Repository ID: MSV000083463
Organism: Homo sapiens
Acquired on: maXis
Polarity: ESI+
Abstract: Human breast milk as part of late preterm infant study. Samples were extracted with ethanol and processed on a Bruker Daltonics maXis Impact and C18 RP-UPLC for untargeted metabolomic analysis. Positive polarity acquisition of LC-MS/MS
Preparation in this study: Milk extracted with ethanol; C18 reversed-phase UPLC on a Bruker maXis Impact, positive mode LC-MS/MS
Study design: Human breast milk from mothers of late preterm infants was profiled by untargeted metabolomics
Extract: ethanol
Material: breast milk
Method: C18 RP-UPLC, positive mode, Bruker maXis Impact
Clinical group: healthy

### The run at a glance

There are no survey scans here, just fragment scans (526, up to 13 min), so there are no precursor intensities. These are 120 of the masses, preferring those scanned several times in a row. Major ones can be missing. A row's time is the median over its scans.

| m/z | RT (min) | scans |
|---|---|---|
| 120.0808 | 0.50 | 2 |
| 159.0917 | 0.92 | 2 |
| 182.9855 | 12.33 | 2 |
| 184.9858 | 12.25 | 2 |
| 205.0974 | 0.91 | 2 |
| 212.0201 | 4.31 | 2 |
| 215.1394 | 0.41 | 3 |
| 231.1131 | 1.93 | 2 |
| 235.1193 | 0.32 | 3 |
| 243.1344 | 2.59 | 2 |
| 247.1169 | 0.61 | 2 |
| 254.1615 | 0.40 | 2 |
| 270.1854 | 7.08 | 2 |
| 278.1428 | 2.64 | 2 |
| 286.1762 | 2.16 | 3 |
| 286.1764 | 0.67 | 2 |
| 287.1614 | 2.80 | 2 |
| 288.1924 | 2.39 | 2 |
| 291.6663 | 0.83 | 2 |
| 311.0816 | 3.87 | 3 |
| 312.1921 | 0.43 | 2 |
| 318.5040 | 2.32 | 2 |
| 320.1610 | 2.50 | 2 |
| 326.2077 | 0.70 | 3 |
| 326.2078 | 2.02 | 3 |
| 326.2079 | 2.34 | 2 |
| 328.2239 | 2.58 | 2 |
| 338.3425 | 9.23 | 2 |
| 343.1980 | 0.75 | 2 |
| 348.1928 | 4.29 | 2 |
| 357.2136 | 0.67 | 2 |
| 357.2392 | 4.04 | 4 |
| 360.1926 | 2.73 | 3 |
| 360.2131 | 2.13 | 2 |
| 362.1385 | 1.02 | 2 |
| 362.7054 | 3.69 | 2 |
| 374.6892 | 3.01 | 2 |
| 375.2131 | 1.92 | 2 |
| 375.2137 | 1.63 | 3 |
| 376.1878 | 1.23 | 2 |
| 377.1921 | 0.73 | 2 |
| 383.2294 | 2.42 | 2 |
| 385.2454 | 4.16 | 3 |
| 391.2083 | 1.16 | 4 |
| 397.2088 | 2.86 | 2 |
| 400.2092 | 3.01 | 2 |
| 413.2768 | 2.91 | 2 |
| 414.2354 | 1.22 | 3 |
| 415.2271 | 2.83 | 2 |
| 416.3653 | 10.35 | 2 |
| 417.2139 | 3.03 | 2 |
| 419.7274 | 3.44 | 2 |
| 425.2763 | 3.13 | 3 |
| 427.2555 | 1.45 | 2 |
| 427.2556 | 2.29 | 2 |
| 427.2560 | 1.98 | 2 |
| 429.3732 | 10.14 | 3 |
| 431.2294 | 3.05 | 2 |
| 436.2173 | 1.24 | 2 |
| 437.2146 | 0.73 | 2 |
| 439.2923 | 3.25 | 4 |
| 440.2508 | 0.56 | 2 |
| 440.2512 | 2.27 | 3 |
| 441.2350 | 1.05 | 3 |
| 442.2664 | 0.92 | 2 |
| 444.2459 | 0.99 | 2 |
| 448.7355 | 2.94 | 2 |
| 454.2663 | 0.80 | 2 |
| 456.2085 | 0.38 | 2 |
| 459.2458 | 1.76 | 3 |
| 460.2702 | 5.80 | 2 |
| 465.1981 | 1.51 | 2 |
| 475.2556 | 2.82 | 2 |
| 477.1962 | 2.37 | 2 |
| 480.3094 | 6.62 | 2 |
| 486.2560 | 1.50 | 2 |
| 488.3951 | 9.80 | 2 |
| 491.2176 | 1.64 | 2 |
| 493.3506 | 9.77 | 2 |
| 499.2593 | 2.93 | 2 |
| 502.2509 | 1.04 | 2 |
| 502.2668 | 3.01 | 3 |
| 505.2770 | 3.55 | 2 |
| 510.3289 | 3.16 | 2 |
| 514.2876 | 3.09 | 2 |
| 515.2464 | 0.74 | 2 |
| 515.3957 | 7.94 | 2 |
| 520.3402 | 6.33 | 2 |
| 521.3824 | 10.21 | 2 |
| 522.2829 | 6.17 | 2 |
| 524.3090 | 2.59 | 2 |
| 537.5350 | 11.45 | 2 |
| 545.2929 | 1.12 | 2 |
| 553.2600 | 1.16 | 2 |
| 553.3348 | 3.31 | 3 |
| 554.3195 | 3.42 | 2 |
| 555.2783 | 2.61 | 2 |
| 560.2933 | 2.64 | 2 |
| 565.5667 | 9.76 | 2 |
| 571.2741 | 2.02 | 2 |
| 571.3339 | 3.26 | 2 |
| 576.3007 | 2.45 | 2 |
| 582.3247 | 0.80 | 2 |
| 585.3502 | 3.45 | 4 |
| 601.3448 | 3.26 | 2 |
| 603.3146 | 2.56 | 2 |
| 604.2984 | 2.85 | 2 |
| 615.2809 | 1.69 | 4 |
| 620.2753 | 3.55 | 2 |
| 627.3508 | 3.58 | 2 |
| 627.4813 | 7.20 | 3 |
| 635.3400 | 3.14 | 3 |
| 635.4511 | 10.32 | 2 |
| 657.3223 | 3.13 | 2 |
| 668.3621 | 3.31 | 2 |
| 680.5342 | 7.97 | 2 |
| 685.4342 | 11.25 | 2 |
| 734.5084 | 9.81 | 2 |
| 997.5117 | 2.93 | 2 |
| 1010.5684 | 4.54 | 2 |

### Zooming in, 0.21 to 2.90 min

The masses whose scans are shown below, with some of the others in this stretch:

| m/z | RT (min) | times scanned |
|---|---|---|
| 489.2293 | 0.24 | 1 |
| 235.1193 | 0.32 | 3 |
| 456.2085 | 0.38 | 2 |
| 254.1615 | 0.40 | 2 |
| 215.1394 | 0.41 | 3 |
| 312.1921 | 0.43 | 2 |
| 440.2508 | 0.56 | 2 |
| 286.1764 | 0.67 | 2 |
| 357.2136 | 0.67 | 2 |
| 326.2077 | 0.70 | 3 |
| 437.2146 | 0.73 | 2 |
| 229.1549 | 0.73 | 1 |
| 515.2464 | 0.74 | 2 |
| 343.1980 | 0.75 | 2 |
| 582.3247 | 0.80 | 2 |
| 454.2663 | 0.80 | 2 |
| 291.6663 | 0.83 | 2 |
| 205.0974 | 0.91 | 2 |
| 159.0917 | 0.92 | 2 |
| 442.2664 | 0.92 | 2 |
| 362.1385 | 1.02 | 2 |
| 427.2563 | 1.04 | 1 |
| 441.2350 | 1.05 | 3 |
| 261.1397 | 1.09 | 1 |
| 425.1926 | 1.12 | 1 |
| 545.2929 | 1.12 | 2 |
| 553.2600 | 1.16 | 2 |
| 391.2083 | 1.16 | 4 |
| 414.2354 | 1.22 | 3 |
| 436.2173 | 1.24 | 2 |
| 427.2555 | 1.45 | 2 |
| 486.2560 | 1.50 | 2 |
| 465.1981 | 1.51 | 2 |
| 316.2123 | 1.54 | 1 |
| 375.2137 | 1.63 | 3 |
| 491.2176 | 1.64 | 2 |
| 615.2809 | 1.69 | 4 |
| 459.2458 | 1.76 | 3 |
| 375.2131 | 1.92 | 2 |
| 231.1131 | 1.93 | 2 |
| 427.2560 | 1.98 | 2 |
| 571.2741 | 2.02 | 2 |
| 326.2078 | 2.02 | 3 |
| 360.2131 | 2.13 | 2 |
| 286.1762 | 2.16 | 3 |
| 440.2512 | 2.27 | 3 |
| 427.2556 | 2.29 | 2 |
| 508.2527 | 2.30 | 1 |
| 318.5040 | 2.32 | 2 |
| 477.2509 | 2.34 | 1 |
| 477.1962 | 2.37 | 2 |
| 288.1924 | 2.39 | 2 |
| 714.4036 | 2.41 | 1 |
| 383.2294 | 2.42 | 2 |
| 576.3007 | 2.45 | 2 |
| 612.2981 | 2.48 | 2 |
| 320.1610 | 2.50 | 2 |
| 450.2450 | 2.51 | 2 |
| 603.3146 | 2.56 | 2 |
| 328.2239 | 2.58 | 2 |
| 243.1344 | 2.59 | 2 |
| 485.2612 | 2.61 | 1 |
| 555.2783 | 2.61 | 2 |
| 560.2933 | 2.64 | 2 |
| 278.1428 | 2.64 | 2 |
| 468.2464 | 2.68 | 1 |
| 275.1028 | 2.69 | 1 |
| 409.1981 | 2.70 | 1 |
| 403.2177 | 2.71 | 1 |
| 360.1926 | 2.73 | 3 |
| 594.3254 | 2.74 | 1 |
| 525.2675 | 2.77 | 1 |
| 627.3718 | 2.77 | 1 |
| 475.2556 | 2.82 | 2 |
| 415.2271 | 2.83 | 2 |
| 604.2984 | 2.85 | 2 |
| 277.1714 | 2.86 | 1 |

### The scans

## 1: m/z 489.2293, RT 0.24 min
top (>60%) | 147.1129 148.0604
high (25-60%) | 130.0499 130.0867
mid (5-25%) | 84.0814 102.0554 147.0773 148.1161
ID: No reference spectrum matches. Formula: undetermined. By mass alone: 147.1129 C6H15N2O2+, 130.0867 C6H12NO2+, 130.0499 C5H8NO3+, 102.0554 C4H8NO2+, 84.0814 C5H10N+.

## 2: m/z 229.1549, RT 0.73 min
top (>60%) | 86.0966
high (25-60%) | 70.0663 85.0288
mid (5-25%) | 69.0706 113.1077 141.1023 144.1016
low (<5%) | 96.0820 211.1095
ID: Peaks explained: 144.1016 C7H14NO2+, 141.1023 C7H13N2O+, 113.1077 C6H13N2+, 86.0966 C5H12N+, 85.0288 C4H5O2+, 69.0706 C5H9+. Ion C11H21N2O3+, likely [M+H]+ of C11H20N2O3; structure open. (p = 0.80)

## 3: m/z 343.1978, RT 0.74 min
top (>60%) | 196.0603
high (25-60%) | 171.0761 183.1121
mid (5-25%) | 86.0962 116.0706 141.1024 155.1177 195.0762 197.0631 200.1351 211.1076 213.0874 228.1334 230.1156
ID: Peaks explained: 213.0874 C9H13N2O4+, 196.0603 C9H10NO4+, 183.1121 C9H15N2O2+, 171.0761 C7H11N2O3+, 116.0706 C5H10NO2+, 86.0962 C5H12N+. Tentatively Leu-Asn-Pro, CC(C)CC(N)C(=O)NC(CC(N)=O)C(=O)N1CCCC1C(=O)O or a related isomer (C15H26N4O5, [M+H]+). (p = 0.52).
Possible structures for C15H26N4O5 [M+H]+ (probability):
  Leu-Asn-Pro, CC(C)CC(N)C(=O)NC(CC(N)=O)C(=O)N1CCCC1C(=O)O (15%)
  Ile-Asn-Pro, CCC(C)C(N)C(=O)NC(CC(N)=O)C(=O)N1CCCC1C(=O)O (7%)
  not listed (78%)

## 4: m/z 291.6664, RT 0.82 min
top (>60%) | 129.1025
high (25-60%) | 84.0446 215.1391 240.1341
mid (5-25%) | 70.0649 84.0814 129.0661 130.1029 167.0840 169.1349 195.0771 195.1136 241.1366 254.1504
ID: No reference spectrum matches. Formula: undetermined. By mass alone: 84.0814 C5H10N+, 84.0446 C4H6NO+, 70.0649 C4H8N+.

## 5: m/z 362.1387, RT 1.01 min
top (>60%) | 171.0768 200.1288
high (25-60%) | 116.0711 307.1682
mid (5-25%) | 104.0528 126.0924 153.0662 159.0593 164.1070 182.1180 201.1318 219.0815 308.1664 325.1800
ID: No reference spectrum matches. Ranked ion formulas (unconfirmed): C14H24N3O6S+, score 0.27. By mass alone: 171.0768 C7H11N2O3+, 164.1070 C10H14NO+, 153.0662 C7H9N2O2+, 116.0711 C5H10NO2+.

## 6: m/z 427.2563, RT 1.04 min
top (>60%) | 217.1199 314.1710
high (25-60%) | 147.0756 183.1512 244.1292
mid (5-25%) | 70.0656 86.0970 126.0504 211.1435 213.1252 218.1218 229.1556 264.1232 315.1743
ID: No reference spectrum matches. Formula: undetermined. By mass alone: 86.0970 C5H12N+, 70.0656 C4H8N+.

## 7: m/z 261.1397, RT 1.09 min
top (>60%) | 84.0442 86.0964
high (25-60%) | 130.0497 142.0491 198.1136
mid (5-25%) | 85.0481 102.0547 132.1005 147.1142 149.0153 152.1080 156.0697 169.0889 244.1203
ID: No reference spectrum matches. Formula: undetermined. By mass alone: 86.0964 C5H12N+, 84.0442 C4H6NO+.

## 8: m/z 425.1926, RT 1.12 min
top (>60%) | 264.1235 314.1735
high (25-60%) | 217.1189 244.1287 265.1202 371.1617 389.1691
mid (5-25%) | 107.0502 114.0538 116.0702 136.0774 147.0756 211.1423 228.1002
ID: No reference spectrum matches. Formula: undetermined. Neutral losses: 3 H2O to 371.1617. By mass alone: 116.0702 C5H10NO2+.

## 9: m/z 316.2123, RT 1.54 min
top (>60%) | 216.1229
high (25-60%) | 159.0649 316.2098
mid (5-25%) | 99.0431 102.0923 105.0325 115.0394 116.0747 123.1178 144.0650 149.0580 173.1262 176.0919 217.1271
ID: Assigned ions: 216.1229 C10H18NO4+, 159.0649 C7H11O4+, 115.0394 C5H7O3+. Tentatively COC(=O)CCC(=O)OCCN1C(C)(C)CC(O)CC1(C)C (C16H29NO5, [M+H]+). (p = 0.62).
Possible structures for C16H29NO5 [M+H]+ (probability):
  COC(=O)CCC(=O)OCCN1C(C)(C)CC(O)CC1(C)C (62%)
  C=C(CC(=O)OC)OOCCN1C(C)(C)CC(O)CC1(C)C (6%)
  COC(=O)CCC(=O)OCCN1C(C)(C)CCC(O)C1(C)C (3%)
  not listed (29%)

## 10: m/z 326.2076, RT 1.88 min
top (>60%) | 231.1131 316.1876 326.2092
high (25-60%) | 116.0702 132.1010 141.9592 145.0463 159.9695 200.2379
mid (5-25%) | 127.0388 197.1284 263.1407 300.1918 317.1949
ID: The ion is C16H28N3O4+. A better scan would help confirm this.

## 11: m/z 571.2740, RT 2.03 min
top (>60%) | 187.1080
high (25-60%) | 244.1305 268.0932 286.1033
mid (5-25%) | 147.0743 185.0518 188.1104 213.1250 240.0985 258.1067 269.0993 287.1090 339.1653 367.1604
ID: Assigned ions: 286.1033 C11H16N3O6+, 268.0932 C11H14N3O5+, 187.1080 C8H15N2O3+. Ion C24H39N6O10+, likely [M+H]+ of C24H38N6O10; structure open. (p = 0.81)

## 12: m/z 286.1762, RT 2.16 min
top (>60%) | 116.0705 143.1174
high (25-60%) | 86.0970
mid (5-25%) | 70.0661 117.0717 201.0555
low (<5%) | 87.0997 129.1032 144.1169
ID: Peaks explained: 143.1174 C7H15N2O+, 116.0705 C5H10NO2+. Tentatively Ala-Val-Pro, CC(N)C(=O)NC(C(=O)N1CCCC1C(=O)O)C(C)C or a related isomer (C13H23N3O4, [M+H]+). (p = 0.52).
Possible structures for C13H23N3O4 [M+H]+ (probability):
  Ala-Val-Pro, CC(N)C(=O)NC(C(=O)N1CCCC1C(=O)O)C(C)C (31%)
  Val-Ala-Pro, CC(NC(=O)C(N)C(C)C)C(=O)N1CCCC1C(=O)O (4%)
  CC(C)CC(N)C(=O)NCC(=O)N1CCCC1C(=O)O (4%)
  not listed (61%)

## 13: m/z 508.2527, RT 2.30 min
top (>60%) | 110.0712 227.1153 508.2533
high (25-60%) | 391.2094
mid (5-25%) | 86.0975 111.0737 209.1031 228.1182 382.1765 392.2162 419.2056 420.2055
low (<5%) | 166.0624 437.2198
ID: Assigned ions: 391.2094 C18H27N6O4+, 110.0712 C5H8N3+. Ion C22H34N7O7+, likely [M+H]+ of C22H33N7O7; structure open. (p = 0.88). Likely class: Polypeptides.
Possible structures for C22H33N7O7 [M+H]+ (probability):
  CC(C)CC(NC(=O)CNC(=O)C1CCC(=O)N1)C(=O)NC(Cc1cnc[nH]1)C(=O)NC(C)C(=O)O (in silico) (12%)
  CCC(C)C(NC(=O)CNC(=O)C1CCC(=O)N1)C(=O)NC(Cc1cnc[nH]1)C(=O)NC(C)C(=O)O (in silico) (7%)
  not listed (81%)

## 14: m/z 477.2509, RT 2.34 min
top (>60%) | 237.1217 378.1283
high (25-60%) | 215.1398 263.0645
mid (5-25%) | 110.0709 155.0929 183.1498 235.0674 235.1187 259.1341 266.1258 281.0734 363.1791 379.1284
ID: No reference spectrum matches. Formula: undetermined. By mass alone: 155.0929 C6H11N4O+, 110.0709 C5H8N3+.

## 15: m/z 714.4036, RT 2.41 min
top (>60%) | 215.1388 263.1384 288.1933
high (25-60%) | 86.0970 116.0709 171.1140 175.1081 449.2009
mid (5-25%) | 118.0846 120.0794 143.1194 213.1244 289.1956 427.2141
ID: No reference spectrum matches. Formula: undetermined. By mass alone: 116.0709 C5H10NO2+, 86.0970 C5H12N+.

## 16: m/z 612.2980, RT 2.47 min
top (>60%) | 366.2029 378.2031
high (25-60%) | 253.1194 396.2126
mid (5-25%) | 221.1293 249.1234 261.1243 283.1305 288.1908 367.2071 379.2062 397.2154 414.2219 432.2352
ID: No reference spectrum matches. Formula: undetermined. Neutral losses: C6H12O6 to 432.2352, C12H20O10 to 288.1908.

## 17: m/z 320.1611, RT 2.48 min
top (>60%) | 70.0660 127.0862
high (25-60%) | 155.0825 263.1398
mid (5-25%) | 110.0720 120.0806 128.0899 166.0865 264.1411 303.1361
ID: Assigned ions: 263.1398 C14H19N2O3+, 127.0862 C6H11N2O+, 70.0660 C4H8N+. Likely Gly-Pro-Phe, NCC(=O)N1CCCC1C(=O)NC(Cc1ccccc1)C(=O)O or a close isomer (C16H21N3O4, [M+H]+). (p = 0.77)

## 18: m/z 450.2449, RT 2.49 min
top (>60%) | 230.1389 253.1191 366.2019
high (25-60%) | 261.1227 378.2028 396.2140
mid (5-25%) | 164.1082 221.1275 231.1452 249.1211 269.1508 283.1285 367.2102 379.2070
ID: Likely magnesium adduct ion: MgC18H39N4O5Cl+. (p = 0.74)

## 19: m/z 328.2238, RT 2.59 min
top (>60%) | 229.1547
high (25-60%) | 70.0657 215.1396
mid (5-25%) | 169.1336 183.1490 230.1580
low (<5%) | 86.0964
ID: Fragment formulas: 229.1547 C11H21N2O3+, 215.1396 C10H19N2O3+, 169.1336 C9H17N2O+, 70.0657 C4H8N+. Tentatively Diprotin B, CC(C)CC(NC(=O)C1CCCN1C(=O)C(N)C(C)C)C(=O)O or a related isomer (C16H29N3O4, [M+H]+). (p = 0.52).
Possible structures for C16H29N3O4 [M+H]+ (probability):
  Diprotin B, CC(C)CC(NC(=O)C1CCCN1C(=O)C(N)C(C)C)C(=O)O (30%)
  CCC(C)C(NC(=O)C1CCCN1C(=O)C(N)C(C)C)C(=O)O (11%)
  not listed (59%)

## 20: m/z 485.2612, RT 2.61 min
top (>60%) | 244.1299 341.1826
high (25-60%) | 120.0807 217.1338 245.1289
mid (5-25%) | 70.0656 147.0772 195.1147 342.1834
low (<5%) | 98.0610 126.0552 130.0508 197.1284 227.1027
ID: Assigned ions: 341.1826 C15H25N4O5+, 244.1299 C10H18N3O4+, 217.1338 C13H17N2O+, 120.0807 C8H10N+. Ion formula probably C22H37N4O8+. (p = 0.63)

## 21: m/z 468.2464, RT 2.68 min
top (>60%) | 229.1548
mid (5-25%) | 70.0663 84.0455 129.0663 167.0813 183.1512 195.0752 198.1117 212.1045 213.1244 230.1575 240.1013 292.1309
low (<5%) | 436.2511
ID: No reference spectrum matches. Formula: undetermined. By mass alone: 167.0813 C8H11N2O2+, 129.0663 C5H9N2O2+.

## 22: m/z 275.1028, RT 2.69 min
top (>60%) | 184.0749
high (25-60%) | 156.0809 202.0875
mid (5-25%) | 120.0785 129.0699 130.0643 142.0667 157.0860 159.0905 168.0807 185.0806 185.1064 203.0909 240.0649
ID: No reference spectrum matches. Formula: undetermined. Neutral losses: H2O + NH3 to 240.0649. By mass alone: 156.0809 C11H10N+, 129.0699 C10H9+.

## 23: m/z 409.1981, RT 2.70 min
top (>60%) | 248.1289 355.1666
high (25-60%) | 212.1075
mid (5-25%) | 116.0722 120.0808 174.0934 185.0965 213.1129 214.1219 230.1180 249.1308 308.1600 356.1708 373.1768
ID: Fragments: 373.1768 C20H25N2O5+, 355.1666 C20H23N2O4+, 248.1289 C14H18NO3+, 230.1180 C14H16NO2+, 212.1075 C14H14NO+, 120.0808 C8H10N+. Ion C20H29N2O7+, likely [M+H]+ of C20H28N2O7; structure open. (p = 0.85)

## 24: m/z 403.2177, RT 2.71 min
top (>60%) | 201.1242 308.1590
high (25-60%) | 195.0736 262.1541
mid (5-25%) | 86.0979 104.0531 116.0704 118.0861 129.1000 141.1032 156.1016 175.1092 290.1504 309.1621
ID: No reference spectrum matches. Formula: undetermined. By mass alone: 118.0861 C5H12NO2+, 116.0704 C5H10NO2+.

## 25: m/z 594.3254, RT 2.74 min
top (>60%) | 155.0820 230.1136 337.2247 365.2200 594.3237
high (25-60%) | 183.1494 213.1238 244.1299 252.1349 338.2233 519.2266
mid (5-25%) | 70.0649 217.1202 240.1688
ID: Assigned product ions: 338.2233 C21H28N3O+, 337.2247 C17H29N4O3+, 252.1349 C12H18N3O3+, 230.1136 C9H16N3O4+, 183.1494 C10H19N2O+, 155.0820 C7H11N2O2+. Tentatively CCC(C)C(NC(=O)C1CCCN1C(=O)CNC(=O)C1CCCN1)C(=O)N1CCCC1C(=O)NC(CC(N)=O)C(=O)O or a related isomer (C27H43N7O8, [M+H]+). (p = 0.52).
Possible structures for C27H43N7O8 [M+H]+ (probability):
  CCC(C)C(NC(=O)C1CCCN1C(=O)CNC(=O)C1CCCN1)C(=O)N1CCCC1C(=O)NC(CC(N)=O)C(=O)O (43%)
  not listed (57%)

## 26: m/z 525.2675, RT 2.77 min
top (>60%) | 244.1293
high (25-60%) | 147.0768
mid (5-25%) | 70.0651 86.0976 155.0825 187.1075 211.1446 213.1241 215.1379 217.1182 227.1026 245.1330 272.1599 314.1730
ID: Assigned product ions: 244.1293 C10H18N3O4+, 213.1241 C10H17N2O3+, 147.0768 C5H11N2O3+. Ion formula probably C23H37N6O8+. (p = 0.53)

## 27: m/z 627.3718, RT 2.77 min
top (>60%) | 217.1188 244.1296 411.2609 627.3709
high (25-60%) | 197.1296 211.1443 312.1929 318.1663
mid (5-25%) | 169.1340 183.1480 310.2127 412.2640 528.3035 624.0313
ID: Assigned ions: 411.2609 C20H35N4O5+, 318.1663 C13H24N3O6+, 312.1929 C15H26N3O4+, 244.1296 C10H18N3O4+, 211.1443 C11H19N2O2+, 197.1296 C10H17N2O2+. Tentatively CCC(C)C(NC(=O)C1CCCN1C(=O)C(N)C(C)C)C(=O)NC(C(=O)N1CCCC1C(=O)NC(C(=O)O)C(C)O)C(C)O or a related isomer (C29H50N6O9, [M+H]+). (p = 0.52).
Possible structures for C29H50N6O9 [M+H]+ (probability):
  CCC(C)C(NC(=O)C1CCCN1C(=O)C(N)C(C)C)C(=O)NC(C(=O)N1CCCC1C(=O)NC(C(=O)O)C(C)O)C(C)O (38%)
  CC(C)CC(NC(=O)C1CCCN1C(=O)C(N)C(C)C)C(=O)NC(C(=O)N1CCCC1C(=O)NC(C(=O)O)C(C)O)C(C)O (in silico) (4%)
  not listed (58%)

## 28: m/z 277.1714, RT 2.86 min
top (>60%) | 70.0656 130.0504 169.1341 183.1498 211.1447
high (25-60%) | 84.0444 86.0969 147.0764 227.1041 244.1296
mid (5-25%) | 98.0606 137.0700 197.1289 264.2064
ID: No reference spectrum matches. Formula: undetermined. By mass alone: 169.1341 C9H17N2O+, 98.0606 C5H8NO+, 86.0969 C5H12N+, 70.0656 C4H8N+.

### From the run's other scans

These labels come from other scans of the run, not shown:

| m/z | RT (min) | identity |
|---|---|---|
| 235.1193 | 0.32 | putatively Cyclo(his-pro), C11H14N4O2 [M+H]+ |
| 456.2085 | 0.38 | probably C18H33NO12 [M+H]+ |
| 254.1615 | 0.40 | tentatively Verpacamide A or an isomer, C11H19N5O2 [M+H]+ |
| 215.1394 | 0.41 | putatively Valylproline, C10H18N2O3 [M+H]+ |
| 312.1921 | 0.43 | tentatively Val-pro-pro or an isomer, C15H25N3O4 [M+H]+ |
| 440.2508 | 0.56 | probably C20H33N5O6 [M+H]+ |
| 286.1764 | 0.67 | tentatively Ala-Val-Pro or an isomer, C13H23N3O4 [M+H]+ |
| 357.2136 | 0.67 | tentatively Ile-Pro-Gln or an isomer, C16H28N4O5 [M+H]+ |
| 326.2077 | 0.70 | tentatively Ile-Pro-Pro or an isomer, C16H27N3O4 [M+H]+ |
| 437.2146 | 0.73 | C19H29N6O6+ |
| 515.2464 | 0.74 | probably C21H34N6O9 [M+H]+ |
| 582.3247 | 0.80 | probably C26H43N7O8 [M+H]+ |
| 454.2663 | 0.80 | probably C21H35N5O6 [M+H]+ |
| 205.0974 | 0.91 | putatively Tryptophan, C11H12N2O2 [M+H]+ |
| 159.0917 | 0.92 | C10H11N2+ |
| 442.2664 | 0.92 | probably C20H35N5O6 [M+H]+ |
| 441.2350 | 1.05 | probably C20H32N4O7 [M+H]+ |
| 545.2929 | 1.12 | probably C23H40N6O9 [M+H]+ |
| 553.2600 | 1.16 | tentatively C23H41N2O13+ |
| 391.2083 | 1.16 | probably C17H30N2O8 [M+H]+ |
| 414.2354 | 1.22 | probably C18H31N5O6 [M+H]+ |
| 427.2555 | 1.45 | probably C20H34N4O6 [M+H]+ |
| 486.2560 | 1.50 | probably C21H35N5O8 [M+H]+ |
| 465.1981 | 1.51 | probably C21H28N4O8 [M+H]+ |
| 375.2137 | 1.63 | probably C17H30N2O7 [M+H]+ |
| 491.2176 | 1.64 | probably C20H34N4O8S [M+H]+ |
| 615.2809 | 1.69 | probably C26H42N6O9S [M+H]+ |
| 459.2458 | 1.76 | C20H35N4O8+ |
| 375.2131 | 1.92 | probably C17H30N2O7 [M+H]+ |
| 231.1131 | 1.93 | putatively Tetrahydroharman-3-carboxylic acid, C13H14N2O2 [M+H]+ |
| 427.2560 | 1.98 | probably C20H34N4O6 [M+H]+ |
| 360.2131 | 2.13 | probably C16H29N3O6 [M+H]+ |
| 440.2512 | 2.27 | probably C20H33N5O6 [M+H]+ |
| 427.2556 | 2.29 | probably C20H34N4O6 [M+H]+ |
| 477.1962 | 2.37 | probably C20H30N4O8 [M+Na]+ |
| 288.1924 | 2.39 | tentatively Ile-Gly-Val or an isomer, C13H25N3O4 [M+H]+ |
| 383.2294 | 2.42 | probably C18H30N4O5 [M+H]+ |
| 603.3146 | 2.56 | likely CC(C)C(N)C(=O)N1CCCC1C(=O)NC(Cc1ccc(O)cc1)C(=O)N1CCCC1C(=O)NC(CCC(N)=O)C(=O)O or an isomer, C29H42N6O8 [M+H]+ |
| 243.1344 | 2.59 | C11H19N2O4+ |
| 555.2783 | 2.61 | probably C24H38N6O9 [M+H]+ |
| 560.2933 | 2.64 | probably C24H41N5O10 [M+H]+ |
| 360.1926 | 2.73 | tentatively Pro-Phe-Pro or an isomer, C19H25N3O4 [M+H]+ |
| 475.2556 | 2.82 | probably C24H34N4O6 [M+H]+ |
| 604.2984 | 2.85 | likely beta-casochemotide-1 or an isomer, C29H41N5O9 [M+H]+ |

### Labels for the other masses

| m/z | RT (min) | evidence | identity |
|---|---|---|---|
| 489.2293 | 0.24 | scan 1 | unlabelled |
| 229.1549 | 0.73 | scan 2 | probably C11H20N2O3 [M+H]+ |
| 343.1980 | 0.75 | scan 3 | tentatively Leu-Asn-Pro or an isomer, C15H26N4O5 [M+H]+ |
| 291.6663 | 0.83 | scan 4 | unlabelled |
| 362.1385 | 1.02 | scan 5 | unlabelled |
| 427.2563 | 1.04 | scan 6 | unlabelled |
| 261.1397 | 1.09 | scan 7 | unlabelled |
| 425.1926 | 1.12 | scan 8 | unlabelled |
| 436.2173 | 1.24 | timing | probably [M+Na]+ of the molecule that gives 414.2354 (C18H31N5O6) |
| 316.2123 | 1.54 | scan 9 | tentatively COC(=O)CCC(=O)OCCN1C(C)(C)CC(O)CC1(C)C, C16H29NO5 [M+H]+, usually a lab contaminant |
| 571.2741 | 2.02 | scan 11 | probably C24H38N6O10 [M+H]+ |
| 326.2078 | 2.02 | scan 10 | probably C16H28N3O4+ |
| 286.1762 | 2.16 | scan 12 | tentatively Ala-Val-Pro or an isomer, C13H23N3O4 [M+H]+ |
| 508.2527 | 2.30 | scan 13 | probably C22H33N7O7 [M+H]+ |
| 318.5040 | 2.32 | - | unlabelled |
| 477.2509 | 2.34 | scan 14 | unlabelled |
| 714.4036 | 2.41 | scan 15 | unlabelled |
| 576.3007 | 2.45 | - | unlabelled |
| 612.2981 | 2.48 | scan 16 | unlabelled |
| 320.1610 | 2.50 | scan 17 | likely Gly-Pro-Phe or an isomer, C16H21N3O4 [M+H]+ |
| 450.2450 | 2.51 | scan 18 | probably a magnesium adduct ion |
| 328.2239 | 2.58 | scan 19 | tentatively Diprotin B or an isomer, C16H29N3O4 [M+H]+ |
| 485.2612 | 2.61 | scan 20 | tentatively C22H37N4O8+ |
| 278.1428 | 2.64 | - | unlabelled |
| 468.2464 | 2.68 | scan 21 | unlabelled |
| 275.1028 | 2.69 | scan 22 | unlabelled |
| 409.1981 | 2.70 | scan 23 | probably C20H28N2O7 [M+H]+ |
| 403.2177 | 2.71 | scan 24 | unlabelled |
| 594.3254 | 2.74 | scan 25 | tentatively CCC(C)C(NC(=O)C1CCCN1C(=O)CNC(=O)C1CCCN1)C(=O)N1CCCC1C(=O)NC(CC(N)=O)C(=O)O or an isomer, C27H43N7O8 [M+H]+ |
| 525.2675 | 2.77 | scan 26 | tentatively C23H37N6O8+ |
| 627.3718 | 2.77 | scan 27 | tentatively CCC(C)C(NC(=O)C1CCCN1C(=O)C(N)C(C)C)C(=O)NC(C(=O)N1CCCC1C(=O)NC(C(=O)O)C(C)O)C(C)O or an isomer, C29H50N6O9 [M+H]+ |
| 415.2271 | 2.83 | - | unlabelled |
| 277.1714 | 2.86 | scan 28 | unlabelled |

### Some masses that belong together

- At 1.22 min, 2 masses probably come from one molecule, C18H31N5O6: 414.2354 [M+H]+ and 436.2173 [M+Na]+.